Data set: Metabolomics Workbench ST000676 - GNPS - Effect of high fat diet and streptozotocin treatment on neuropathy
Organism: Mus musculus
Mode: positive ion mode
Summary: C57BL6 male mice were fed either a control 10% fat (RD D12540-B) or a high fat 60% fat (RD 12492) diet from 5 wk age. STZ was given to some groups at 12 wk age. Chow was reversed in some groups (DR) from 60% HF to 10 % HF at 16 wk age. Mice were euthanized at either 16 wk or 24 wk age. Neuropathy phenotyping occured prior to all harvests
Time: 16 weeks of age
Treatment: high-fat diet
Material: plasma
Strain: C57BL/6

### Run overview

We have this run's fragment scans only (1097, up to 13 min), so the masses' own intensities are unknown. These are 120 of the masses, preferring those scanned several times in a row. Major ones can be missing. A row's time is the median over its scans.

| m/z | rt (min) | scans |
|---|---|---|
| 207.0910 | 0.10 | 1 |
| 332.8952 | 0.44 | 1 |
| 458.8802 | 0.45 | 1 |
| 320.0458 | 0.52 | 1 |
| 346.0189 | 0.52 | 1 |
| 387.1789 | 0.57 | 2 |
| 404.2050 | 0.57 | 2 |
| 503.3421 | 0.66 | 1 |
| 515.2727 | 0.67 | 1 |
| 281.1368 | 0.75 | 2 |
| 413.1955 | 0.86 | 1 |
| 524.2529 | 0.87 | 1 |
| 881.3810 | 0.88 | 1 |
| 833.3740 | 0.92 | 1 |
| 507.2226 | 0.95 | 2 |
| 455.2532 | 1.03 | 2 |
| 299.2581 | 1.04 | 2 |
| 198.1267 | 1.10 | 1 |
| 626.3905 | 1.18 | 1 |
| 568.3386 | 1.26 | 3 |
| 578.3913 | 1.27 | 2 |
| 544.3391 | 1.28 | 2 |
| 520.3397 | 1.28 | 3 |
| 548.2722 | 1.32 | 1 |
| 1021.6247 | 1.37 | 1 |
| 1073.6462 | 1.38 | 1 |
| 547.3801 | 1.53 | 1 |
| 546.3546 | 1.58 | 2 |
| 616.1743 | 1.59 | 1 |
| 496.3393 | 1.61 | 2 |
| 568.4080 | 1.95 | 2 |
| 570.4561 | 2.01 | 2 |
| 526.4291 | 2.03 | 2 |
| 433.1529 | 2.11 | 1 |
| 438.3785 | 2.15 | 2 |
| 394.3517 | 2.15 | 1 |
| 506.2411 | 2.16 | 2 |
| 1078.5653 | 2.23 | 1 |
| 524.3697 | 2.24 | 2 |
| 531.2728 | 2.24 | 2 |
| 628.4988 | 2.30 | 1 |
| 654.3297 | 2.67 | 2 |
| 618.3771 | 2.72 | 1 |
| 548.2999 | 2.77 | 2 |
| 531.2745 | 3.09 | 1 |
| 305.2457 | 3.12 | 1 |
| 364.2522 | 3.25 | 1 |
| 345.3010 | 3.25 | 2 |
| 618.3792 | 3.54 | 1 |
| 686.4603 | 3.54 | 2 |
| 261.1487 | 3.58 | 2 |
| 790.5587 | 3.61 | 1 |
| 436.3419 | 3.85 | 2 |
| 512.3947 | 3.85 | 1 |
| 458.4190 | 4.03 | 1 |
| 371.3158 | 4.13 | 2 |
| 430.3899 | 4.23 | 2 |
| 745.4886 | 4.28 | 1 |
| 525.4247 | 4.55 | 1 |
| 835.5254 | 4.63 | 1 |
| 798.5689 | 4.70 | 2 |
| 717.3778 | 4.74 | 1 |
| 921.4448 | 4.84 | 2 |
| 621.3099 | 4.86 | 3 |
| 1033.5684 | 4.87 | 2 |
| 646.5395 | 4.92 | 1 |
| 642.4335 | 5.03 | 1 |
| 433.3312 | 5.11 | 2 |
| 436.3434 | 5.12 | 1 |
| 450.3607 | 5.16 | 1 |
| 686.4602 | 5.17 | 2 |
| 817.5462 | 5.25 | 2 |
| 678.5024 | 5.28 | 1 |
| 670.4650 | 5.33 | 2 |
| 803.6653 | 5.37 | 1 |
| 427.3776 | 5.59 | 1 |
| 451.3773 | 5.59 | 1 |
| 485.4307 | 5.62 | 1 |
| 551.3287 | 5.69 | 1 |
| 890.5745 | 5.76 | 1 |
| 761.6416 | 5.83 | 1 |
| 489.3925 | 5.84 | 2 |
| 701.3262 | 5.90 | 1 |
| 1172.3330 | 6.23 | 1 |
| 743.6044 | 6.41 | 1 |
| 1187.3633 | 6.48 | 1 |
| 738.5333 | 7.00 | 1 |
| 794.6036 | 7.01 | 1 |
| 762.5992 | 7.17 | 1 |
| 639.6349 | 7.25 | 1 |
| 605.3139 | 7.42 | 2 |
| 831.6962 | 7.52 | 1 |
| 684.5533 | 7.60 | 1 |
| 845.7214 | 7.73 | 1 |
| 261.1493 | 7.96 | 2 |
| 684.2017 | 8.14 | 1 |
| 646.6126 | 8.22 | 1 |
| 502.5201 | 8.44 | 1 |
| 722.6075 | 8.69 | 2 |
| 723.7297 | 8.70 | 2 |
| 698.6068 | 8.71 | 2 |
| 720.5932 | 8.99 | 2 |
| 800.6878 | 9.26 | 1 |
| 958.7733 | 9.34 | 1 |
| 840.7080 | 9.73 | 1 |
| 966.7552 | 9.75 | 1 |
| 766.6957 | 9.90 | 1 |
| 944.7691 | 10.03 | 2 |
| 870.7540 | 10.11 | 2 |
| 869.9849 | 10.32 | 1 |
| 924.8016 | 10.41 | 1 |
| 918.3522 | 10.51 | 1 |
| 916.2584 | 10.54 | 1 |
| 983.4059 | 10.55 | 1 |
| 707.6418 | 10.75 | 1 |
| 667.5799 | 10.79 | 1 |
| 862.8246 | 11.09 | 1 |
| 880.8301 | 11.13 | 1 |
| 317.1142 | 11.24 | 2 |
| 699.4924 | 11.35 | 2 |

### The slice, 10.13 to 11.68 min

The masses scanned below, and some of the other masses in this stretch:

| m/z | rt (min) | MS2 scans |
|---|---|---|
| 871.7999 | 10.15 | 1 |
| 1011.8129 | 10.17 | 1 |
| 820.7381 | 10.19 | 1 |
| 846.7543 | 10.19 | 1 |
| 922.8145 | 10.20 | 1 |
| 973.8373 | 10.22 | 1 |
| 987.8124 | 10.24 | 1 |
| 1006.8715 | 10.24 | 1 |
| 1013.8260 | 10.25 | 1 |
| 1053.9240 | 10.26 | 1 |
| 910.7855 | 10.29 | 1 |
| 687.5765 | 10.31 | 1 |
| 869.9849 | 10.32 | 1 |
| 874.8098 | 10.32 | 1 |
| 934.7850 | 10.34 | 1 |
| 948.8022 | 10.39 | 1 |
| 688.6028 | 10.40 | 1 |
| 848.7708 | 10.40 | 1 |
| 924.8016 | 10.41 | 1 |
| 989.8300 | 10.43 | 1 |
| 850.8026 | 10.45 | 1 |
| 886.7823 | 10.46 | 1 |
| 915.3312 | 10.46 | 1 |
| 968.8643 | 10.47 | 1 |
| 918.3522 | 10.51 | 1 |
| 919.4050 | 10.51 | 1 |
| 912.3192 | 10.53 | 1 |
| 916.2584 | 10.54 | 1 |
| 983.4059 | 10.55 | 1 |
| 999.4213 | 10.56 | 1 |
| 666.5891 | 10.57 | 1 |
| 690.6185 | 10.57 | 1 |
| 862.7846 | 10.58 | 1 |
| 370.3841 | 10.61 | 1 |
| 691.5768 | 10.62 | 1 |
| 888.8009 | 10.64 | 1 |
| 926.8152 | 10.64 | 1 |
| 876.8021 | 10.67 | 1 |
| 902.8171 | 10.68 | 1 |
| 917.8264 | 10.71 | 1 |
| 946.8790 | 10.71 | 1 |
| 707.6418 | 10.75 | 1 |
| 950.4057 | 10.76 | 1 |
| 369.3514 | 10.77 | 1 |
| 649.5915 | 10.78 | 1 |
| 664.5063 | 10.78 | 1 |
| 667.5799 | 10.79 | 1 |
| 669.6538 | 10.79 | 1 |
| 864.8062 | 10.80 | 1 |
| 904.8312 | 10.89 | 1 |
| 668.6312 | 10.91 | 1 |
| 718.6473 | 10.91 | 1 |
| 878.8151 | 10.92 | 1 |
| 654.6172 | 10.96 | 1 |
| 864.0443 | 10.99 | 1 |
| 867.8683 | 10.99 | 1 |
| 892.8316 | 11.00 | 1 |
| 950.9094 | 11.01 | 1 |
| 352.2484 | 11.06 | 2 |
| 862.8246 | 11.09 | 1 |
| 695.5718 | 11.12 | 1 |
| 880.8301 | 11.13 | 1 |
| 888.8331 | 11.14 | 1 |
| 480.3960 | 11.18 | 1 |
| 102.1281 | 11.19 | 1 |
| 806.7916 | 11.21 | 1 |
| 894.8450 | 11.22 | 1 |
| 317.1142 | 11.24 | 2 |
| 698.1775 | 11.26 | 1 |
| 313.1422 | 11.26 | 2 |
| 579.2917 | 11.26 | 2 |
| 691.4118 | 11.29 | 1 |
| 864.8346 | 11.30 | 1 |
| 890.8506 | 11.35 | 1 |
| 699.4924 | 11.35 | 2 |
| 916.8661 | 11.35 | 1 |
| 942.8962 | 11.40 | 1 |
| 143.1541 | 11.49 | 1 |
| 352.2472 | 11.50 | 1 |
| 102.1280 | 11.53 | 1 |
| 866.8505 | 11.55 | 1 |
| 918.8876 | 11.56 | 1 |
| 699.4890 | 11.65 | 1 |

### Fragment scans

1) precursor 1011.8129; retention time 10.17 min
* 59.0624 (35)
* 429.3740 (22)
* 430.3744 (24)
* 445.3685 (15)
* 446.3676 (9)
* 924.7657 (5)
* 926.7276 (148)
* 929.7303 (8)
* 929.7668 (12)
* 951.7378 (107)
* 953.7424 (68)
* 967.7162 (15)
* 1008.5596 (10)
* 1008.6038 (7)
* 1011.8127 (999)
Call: Ion formula probably C65H107N2O6+. This ion alone may not settle the call.
Annotated peaks: 1011.8127 = precursor; 953.7424 = C62H99NO6+•; 951.7378 = C63H99O6+ (C2H8N2 lost); 929.7668 = C60H101N2O5+ (C5H6O lost); 929.7303 = C59H97N2O6+ (C6H10 lost); 926.7276 = C60H96NO6+ (C5H11N lost); 445.3685 = C29H49O3+; 429.3740 = C29H49O2+

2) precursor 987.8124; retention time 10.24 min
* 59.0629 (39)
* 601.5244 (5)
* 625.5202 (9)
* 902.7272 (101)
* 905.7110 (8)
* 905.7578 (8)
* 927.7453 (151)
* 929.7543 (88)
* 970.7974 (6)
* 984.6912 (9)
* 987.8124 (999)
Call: Tentatively the lipid PS O-50:2 (C56H108NO9P, [M+NH4]+). A better scan would help confirm this.
Annotated peaks: 987.8124 = precursor; 929.7543 = C54H106O9P+ (C2H6N2 lost)

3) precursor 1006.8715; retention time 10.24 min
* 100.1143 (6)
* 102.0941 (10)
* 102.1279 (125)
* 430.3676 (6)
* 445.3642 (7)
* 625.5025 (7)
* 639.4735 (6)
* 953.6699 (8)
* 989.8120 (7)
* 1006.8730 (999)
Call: Ion formula probably C65H114NO6+. What was isolated is the M+2 isotope of that ion.

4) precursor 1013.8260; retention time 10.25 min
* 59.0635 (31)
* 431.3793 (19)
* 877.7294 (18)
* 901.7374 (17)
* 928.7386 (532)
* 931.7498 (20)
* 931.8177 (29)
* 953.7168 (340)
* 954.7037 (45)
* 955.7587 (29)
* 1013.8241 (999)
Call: Ion formula probably C65H109N2O6+. This ion alone may not settle the call.
Annotated peaks: 1013.8241 = precursor; 931.8177 = C61H107N2O4+ (C4H2O2 lost); 928.7386 = C60H98NO6+ (C5H11N lost)

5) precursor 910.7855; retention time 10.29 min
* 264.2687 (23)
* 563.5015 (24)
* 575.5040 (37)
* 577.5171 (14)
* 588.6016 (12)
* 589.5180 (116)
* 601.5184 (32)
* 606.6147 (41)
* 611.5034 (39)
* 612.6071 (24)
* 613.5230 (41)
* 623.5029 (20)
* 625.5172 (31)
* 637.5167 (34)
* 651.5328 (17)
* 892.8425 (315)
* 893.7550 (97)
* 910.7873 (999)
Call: The ion is C58H104NO6+. Class: Glycerolipids.
Annotated peaks: 910.7873 = precursor; 893.7550 = C58H101O6+ (NH3 lost); 651.5328 = C43H71O4+; 637.5167 = C42H69O4+; 625.5172 = C41H69O4+; 623.5029 = C41H67O4+; 613.5230 = C40H69O4+; 612.6071 = C42H78NO+; 611.5034 = C40H67O4+; 606.6147 = C40H80NO2+; 601.5184 = C39H69O4+; 589.5180 = C38H69O4+; 577.5171 = C37H69O4+; 575.5040 = C37H67O4+; 563.5015 = C36H67O4+; 264.2687 = C18H34N+

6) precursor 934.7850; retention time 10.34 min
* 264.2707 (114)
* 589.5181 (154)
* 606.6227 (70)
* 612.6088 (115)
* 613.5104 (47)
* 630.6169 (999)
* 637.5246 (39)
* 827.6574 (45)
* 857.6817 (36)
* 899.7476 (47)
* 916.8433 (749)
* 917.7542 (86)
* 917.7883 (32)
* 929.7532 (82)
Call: Ion formula probably C60H104NO6+.
Annotated peaks: 917.7542 = C60H101O6+ (NH3 lost); 899.7476 = C60H99O5+ (H2O + NH3 lost); 630.6169 = C42H80NO2+; 612.6088 = C42H78NO+; 589.5181 = C38H69O4+

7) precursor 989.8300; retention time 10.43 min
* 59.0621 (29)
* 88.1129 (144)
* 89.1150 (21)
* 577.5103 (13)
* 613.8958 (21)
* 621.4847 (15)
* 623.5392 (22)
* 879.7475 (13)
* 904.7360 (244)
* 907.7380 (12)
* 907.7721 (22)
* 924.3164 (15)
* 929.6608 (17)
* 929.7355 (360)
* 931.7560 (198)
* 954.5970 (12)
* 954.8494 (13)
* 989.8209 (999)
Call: Ion formula probably C63H109N2O6+. This ion alone may not settle the call.
Annotated peaks: 989.8209 = precursor; 931.7560 = C59H99N2O6+ (C4H10 lost); 907.7721 = C59H103O6+ (C4H6N2 lost); 904.7360 = C58H98NO6+ (C5H11N lost); 88.1129 = C5H14N+

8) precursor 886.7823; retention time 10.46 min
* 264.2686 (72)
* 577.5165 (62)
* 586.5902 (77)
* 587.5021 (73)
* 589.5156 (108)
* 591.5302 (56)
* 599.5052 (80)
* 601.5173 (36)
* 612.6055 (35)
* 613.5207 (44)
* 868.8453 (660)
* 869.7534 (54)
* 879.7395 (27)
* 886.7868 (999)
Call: The ion is C56H104NO6+.

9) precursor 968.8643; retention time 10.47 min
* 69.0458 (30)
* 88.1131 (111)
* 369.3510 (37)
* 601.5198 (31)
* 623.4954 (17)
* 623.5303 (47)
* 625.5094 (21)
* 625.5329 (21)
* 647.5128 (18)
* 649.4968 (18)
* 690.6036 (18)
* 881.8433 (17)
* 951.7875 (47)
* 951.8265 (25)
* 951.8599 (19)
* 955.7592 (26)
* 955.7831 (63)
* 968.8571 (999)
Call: Ion formula probably C62H114NO6+. Class: Glycerolipids.
Annotated peaks: 968.8571 = precursor; 951.8599 = C62H113NO5+•; 690.6036 = C43H80NO5+; 647.5128 = C39H69NO6+•; 625.5094 = C40H67NO4+•; 623.5303 = C41H69NO3+•; 601.5198 = C39H69O4+; 369.3510 = C27H45+

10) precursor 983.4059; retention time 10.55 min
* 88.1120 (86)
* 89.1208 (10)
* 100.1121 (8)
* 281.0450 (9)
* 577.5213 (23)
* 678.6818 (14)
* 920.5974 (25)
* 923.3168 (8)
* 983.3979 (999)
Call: By mass alone: 100.1121 C6H14N+, 88.1120 C5H14N+.

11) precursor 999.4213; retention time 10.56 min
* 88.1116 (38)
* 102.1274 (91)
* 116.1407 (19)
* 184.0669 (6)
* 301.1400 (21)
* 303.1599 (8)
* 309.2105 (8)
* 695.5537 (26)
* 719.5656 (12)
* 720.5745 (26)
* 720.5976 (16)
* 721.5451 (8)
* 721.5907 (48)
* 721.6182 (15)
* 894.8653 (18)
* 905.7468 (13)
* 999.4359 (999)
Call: By mass alone: 102.1274 C6H16N+, 88.1116 C5H14N+.

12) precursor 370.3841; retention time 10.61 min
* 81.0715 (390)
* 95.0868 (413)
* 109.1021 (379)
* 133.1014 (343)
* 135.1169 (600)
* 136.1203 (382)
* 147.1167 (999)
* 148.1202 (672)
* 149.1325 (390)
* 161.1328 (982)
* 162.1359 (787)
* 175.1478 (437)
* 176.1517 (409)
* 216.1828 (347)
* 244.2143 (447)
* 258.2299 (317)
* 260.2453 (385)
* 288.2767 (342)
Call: By mass alone: 161.1328 C12H17+, 149.1325 C11H17+, 147.1167 C11H15+, 135.1169 C10H15+, 133.1014 C10H13+, 109.1021 C8H13+.

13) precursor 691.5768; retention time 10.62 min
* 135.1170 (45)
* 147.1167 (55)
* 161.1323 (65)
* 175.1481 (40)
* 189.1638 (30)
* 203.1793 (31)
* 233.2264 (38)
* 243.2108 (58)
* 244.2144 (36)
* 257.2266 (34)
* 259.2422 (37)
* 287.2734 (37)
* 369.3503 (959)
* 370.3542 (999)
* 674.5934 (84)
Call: Formula candidates: C45H75N2O3+ 0.13. By mass alone: 161.1323 C12H17+, 147.1167 C11H15+.

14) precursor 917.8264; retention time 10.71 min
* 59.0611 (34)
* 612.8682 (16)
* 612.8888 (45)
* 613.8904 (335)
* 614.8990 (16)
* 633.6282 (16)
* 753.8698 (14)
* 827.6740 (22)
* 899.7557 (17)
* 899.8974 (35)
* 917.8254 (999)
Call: The ion is C57H109N2O6+. This ion alone may not settle the call.

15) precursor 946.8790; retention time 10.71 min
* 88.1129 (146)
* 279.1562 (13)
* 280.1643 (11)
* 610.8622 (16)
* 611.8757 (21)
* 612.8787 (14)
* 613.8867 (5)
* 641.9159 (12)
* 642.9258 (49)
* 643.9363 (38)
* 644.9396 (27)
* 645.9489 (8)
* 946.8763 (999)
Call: Ion formula probably C60H116NO6+. A better scan would help confirm this.

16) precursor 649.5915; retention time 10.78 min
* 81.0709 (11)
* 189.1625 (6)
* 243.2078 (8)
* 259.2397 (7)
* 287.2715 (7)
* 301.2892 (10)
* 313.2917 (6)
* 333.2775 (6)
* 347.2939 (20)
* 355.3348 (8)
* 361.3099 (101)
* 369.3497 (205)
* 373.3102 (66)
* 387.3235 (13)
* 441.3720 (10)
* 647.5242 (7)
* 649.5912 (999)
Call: Tentatively the lipid CE 18:2 (C45H76O2, [M+H]+).
Annotated peaks: 649.5912 = precursor; 441.3720 = C30H49O2+; 387.3235 = C26H43O2+; 373.3102 = C25H41O2+; 369.3497 = C27H45+; 361.3099 = C24H41O2+; 355.3348 = C26H43+; 347.2939 = C23H39O2+; 301.2892 = C22H37+; 81.0709 = C6H9+

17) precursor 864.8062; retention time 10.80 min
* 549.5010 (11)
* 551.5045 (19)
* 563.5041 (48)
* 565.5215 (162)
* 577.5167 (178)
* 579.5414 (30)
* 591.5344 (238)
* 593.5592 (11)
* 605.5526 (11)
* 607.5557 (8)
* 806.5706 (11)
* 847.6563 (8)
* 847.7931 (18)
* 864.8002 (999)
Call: C54H106NO6+; most likely C54H102O6 as [M+NH4]+. No structure assigned. Class: Glycerolipids.
Annotated peaks: 864.8002 = precursor; 605.5526 = C39H73O4+; 591.5344 = C38H71O4+; 577.5167 = C37H69O4+; 565.5215 = C36H69O4+; 563.5041 = C36H67O4+; 551.5045 = C35H67O4+

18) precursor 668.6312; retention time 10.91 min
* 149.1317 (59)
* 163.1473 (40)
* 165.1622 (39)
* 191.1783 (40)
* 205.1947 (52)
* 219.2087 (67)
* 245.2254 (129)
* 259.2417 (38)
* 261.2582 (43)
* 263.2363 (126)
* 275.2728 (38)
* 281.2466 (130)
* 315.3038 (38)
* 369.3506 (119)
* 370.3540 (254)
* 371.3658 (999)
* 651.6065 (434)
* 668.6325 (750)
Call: C45H82NO2+; most likely C45H78O2 as [M+NH4]+. No structure assigned. Class: Steroids and steroid derivatives.
Candidates for C45H78O2 [M+NH4]+, with the chance of each: CCCCCC=CCC=CCCCCCCCC(=O)OC1CCC2(C)C(CCC3C2CCC2(C)C(C(C)CCCC(C)C)CCC32)C1: 0.43; CCCCCC=CCC=CCCCCCCCC(=O)OCC(C)CCCC(C)C1CCC2C3CCC4CCCCC4(C)C3CCC12C: 0.11; CCCCCC=CCC=CCCCCCCCC(=O)OC1CCCC2CCC3C4CCC(C(C)CCCC(C)C)C4(C)CCC3C21C: 0.03; CCC=CCCC=CCCCCCCCCCC(=O)OC1CCC2C(CCC3C2CCC2C(C(C)CCC(CC)C(C)C)CCC23)C1: 0.03; other: 0.40
Annotated peaks: 668.6325 = precursor; 651.6065 = C45H79O2+ (NH3 lost); 371.3658 = C27H47+; 369.3506 = C27H45+; 281.2466 = C18H33O2+; 263.2363 = C18H31O+; 261.2582 = C19H33+; 245.2254 = C18H29+; 205.1947 = C15H25+; 149.1317 = C11H17+

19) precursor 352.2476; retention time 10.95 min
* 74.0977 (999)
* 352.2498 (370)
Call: The ion is C20H34NO4+. A better scan would help confirm this.

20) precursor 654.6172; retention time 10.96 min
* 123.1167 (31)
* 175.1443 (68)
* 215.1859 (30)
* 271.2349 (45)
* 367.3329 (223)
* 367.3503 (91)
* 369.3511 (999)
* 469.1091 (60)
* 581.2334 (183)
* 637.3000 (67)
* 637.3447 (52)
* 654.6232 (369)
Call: [M+NH4]+ of CE 17:1, C44H76O2 (rule-based lipid annotation).
Annotated peaks: 654.6232 = precursor; 369.3511 = C27H45+

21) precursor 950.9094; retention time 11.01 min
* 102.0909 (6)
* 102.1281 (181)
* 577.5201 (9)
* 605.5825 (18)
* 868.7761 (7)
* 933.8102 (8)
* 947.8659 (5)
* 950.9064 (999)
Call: Ion formula probably C60H120NO6+. A better scan would help confirm this.
Annotated peaks: 950.9064 = precursor; 605.5825 = C40H77O3+

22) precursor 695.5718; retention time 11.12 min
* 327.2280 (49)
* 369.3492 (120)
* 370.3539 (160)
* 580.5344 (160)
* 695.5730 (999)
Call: Ion formula probably C47H76NaO2+.

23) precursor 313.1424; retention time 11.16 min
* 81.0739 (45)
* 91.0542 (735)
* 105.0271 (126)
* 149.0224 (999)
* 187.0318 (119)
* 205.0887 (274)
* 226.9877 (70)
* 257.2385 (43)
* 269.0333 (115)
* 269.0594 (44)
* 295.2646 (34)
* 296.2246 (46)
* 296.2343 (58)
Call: [M+H]+ of C19H20O4; probably Benzyl butyl phthalate, CCCCOC(=O)c1ccccc1C(=O)OCc1ccccc1 or a near isomer. A better scan would help confirm this.
Annotated peaks: 149.0224 = C8H5O3+; 91.0542 = C7H7+

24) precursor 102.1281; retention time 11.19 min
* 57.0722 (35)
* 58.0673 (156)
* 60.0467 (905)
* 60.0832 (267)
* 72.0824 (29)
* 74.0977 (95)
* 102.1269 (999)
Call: Ion formula probably C6H16N+. Much of the strong signal is not assigned to this ion.

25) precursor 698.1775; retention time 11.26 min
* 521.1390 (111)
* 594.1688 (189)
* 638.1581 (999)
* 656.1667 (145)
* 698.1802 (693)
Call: Mass differences fit C2H2O to 656.1667, C2H4O2 to 638.1581.

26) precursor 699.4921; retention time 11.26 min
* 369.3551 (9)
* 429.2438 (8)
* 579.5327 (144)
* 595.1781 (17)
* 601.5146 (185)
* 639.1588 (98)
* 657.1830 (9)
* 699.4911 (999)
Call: C37H73NaO8P+; most likely C37H73O8P as [M+Na]+. No structure assigned. Class: Glycerophospholipids.
Annotated peaks: 699.4911 = precursor; 601.5146 = C37H70NaO4+ (H3PO4 lost); 579.5327 = C35H72NaO4+

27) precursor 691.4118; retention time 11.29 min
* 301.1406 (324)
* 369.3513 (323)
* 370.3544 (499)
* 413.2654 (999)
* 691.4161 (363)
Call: Ion formula probably C40H60NaO8+.
Annotated peaks: 691.4161 = precursor; 301.1406 = C16H22NaO4+

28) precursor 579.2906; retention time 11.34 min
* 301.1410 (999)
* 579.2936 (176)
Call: The ion is C32H44NaO8+. A better scan would help confirm this.
Annotated peaks: 579.2936 = precursor; 301.1410 = C16H22NaO4+

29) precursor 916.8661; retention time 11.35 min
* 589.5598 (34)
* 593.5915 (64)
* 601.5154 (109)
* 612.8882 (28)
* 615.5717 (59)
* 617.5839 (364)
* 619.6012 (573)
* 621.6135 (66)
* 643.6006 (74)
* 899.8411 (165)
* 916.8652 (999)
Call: Ion formula probably C59H114NO5+.
Annotated peaks: 916.8652 = precursor; 899.8411 = C59H111O5+ (NH3 lost); 643.6006 = C43H79O3+; 621.6135 = C41H81O3+; 619.6012 = C41H79O3+; 617.5839 = C41H77O3+; 615.5717 = C41H75O3+

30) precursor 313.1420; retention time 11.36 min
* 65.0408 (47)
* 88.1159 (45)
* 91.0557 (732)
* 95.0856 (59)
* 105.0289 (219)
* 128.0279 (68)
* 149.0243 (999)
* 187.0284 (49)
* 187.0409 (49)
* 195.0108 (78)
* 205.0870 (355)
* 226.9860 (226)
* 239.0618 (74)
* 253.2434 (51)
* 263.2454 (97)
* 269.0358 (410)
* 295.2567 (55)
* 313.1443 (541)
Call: Ion formula probably C19H21O4+. A better scan would help confirm this.

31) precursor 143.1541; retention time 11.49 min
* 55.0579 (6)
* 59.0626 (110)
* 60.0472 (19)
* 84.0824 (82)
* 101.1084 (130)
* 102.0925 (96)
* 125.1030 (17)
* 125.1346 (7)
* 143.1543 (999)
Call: The ion is C8H19N2+. A better scan would help confirm this.

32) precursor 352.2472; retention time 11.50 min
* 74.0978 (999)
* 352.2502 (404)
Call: The ion is C20H34NO4+. A better scan would help confirm this.

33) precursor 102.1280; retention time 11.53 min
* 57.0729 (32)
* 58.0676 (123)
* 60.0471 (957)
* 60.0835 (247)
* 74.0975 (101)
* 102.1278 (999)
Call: C6H16N+; most likely C6H15N as [M+H]+. No structure assigned. Much of the strong signal is not assigned to this ion.

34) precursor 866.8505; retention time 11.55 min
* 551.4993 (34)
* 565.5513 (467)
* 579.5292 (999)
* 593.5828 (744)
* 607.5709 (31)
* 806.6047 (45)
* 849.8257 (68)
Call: Ion formula probably C55H112NO5+. Class: Glycerolipids. A better scan would help confirm this.
Annotated peaks: 849.8257 = C55H109O5+ (NH3 lost); 593.5828 = C39H77O3+; 565.5513 = C37H73O3+

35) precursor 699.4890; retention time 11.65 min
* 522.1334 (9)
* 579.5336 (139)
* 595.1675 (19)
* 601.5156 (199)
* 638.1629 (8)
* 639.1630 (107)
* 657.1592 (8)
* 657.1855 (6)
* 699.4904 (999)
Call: C37H73NaO8P+; most likely C37H73O8P as [M+Na]+. No structure assigned. Class: Glycerophospholipids.
Annotated peaks: 699.4904 = precursor; 601.5156 = C37H70NaO4+ (H3PO4 lost); 579.5336 = C35H72NaO4+

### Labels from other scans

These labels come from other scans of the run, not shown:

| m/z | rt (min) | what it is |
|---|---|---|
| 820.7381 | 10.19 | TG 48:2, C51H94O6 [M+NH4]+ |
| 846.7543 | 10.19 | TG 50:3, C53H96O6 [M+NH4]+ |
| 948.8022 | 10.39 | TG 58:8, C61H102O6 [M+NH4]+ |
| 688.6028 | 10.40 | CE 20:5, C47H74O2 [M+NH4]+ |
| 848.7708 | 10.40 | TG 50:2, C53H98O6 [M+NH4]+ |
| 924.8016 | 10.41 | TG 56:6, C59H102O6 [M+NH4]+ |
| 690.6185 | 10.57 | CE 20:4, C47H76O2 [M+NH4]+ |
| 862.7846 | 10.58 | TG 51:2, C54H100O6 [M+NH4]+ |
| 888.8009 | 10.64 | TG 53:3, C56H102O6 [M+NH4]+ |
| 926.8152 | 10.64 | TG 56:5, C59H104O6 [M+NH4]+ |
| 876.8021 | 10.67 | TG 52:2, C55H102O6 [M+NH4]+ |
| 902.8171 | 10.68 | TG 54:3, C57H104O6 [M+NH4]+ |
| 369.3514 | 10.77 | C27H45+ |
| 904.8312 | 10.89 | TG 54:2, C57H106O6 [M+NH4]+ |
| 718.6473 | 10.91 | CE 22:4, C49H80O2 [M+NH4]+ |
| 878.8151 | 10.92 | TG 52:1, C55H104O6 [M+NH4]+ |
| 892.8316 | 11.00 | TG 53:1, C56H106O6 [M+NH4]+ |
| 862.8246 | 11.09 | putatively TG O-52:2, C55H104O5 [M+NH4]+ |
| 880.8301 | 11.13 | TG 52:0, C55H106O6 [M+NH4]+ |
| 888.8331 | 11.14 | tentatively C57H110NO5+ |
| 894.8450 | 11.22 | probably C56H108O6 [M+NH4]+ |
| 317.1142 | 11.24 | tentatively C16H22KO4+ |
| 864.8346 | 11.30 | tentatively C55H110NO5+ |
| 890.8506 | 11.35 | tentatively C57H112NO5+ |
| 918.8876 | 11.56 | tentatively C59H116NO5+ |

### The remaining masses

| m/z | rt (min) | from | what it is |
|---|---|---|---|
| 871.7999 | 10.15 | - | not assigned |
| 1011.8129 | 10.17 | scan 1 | tentatively C65H107N2O6+ |
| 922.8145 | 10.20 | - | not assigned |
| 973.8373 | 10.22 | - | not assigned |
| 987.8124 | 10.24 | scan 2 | tentatively PS O-50:2, C56H108NO9P [M+NH4]+ |
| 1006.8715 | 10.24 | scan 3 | perhaps an isotope peak of C65H114NO6+ |
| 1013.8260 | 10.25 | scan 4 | tentatively C65H109N2O6+ |
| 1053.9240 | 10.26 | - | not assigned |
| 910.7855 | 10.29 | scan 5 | C58H104NO6+ |
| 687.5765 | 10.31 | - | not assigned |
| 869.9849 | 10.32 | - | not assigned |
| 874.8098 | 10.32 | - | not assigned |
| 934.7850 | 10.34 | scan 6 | tentatively C60H104NO6+ |
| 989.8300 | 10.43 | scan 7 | tentatively C63H109N2O6+ |
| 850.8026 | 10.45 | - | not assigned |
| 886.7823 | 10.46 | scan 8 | probably C56H104NO6+ |
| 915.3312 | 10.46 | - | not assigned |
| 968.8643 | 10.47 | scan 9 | tentatively C62H114NO6+ |
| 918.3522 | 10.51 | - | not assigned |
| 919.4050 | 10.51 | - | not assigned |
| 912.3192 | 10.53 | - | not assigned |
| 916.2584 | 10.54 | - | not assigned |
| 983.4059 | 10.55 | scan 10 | not assigned |
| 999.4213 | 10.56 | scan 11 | not assigned |
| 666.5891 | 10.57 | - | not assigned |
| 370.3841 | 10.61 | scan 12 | not assigned |
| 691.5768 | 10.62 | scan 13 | not assigned |
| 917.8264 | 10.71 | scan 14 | probably C57H109N2O6+ |
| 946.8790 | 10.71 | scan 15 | tentatively C60H116NO6+ |
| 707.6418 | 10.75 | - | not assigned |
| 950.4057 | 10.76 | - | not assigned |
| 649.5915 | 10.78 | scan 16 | tentatively CE 18:2, C45H76O2 [M+H]+ |
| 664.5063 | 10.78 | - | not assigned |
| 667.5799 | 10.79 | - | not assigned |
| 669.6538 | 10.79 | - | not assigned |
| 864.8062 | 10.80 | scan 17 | probably C54H102O6 [M+NH4]+ |
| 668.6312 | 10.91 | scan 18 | probably C45H78O2 [M+NH4]+ |
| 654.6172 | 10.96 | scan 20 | CE 17:1, C44H76O2 [M+NH4]+ |
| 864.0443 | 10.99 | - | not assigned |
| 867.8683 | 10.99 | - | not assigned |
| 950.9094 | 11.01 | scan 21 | tentatively C60H120NO6+ |
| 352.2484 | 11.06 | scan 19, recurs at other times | probably C20H34NO4+ (perhaps background, or a peak's tail) |
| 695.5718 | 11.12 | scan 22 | tentatively C47H76NaO2+ |
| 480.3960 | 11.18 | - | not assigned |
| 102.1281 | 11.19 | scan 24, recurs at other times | tentatively C6H16N+ (the spectrum may be mixed) (perhaps background, or a peak's tail) |
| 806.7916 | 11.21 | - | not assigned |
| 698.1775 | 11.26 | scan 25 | not assigned |
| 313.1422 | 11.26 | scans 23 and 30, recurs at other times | likely Benzyl butyl phthalate or an isomer, C19H20O4 [M+H]+, usually a lab contaminant (perhaps background, or a peak's tail) |
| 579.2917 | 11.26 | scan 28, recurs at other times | probably C32H44NaO8+ (perhaps background, or a peak's tail) |
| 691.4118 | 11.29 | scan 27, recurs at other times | tentatively C40H60NaO8+ (perhaps background, or a peak's tail) |
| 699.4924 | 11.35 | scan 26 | probably C37H73O8P [M+Na]+ |
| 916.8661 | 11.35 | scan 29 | tentatively C59H114NO5+ |
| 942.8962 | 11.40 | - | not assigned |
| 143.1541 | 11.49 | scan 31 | probably C8H19N2+ |
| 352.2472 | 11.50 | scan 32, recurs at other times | probably C20H34NO4+ (perhaps background, or a peak's tail) |
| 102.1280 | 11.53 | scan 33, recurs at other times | probably C6H15N [M+H]+ (the spectrum may be mixed) (perhaps background, or a peak's tail) |
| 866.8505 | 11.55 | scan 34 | tentatively C55H112NO5+ |
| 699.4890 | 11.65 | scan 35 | probably C37H73O8P [M+Na]+ |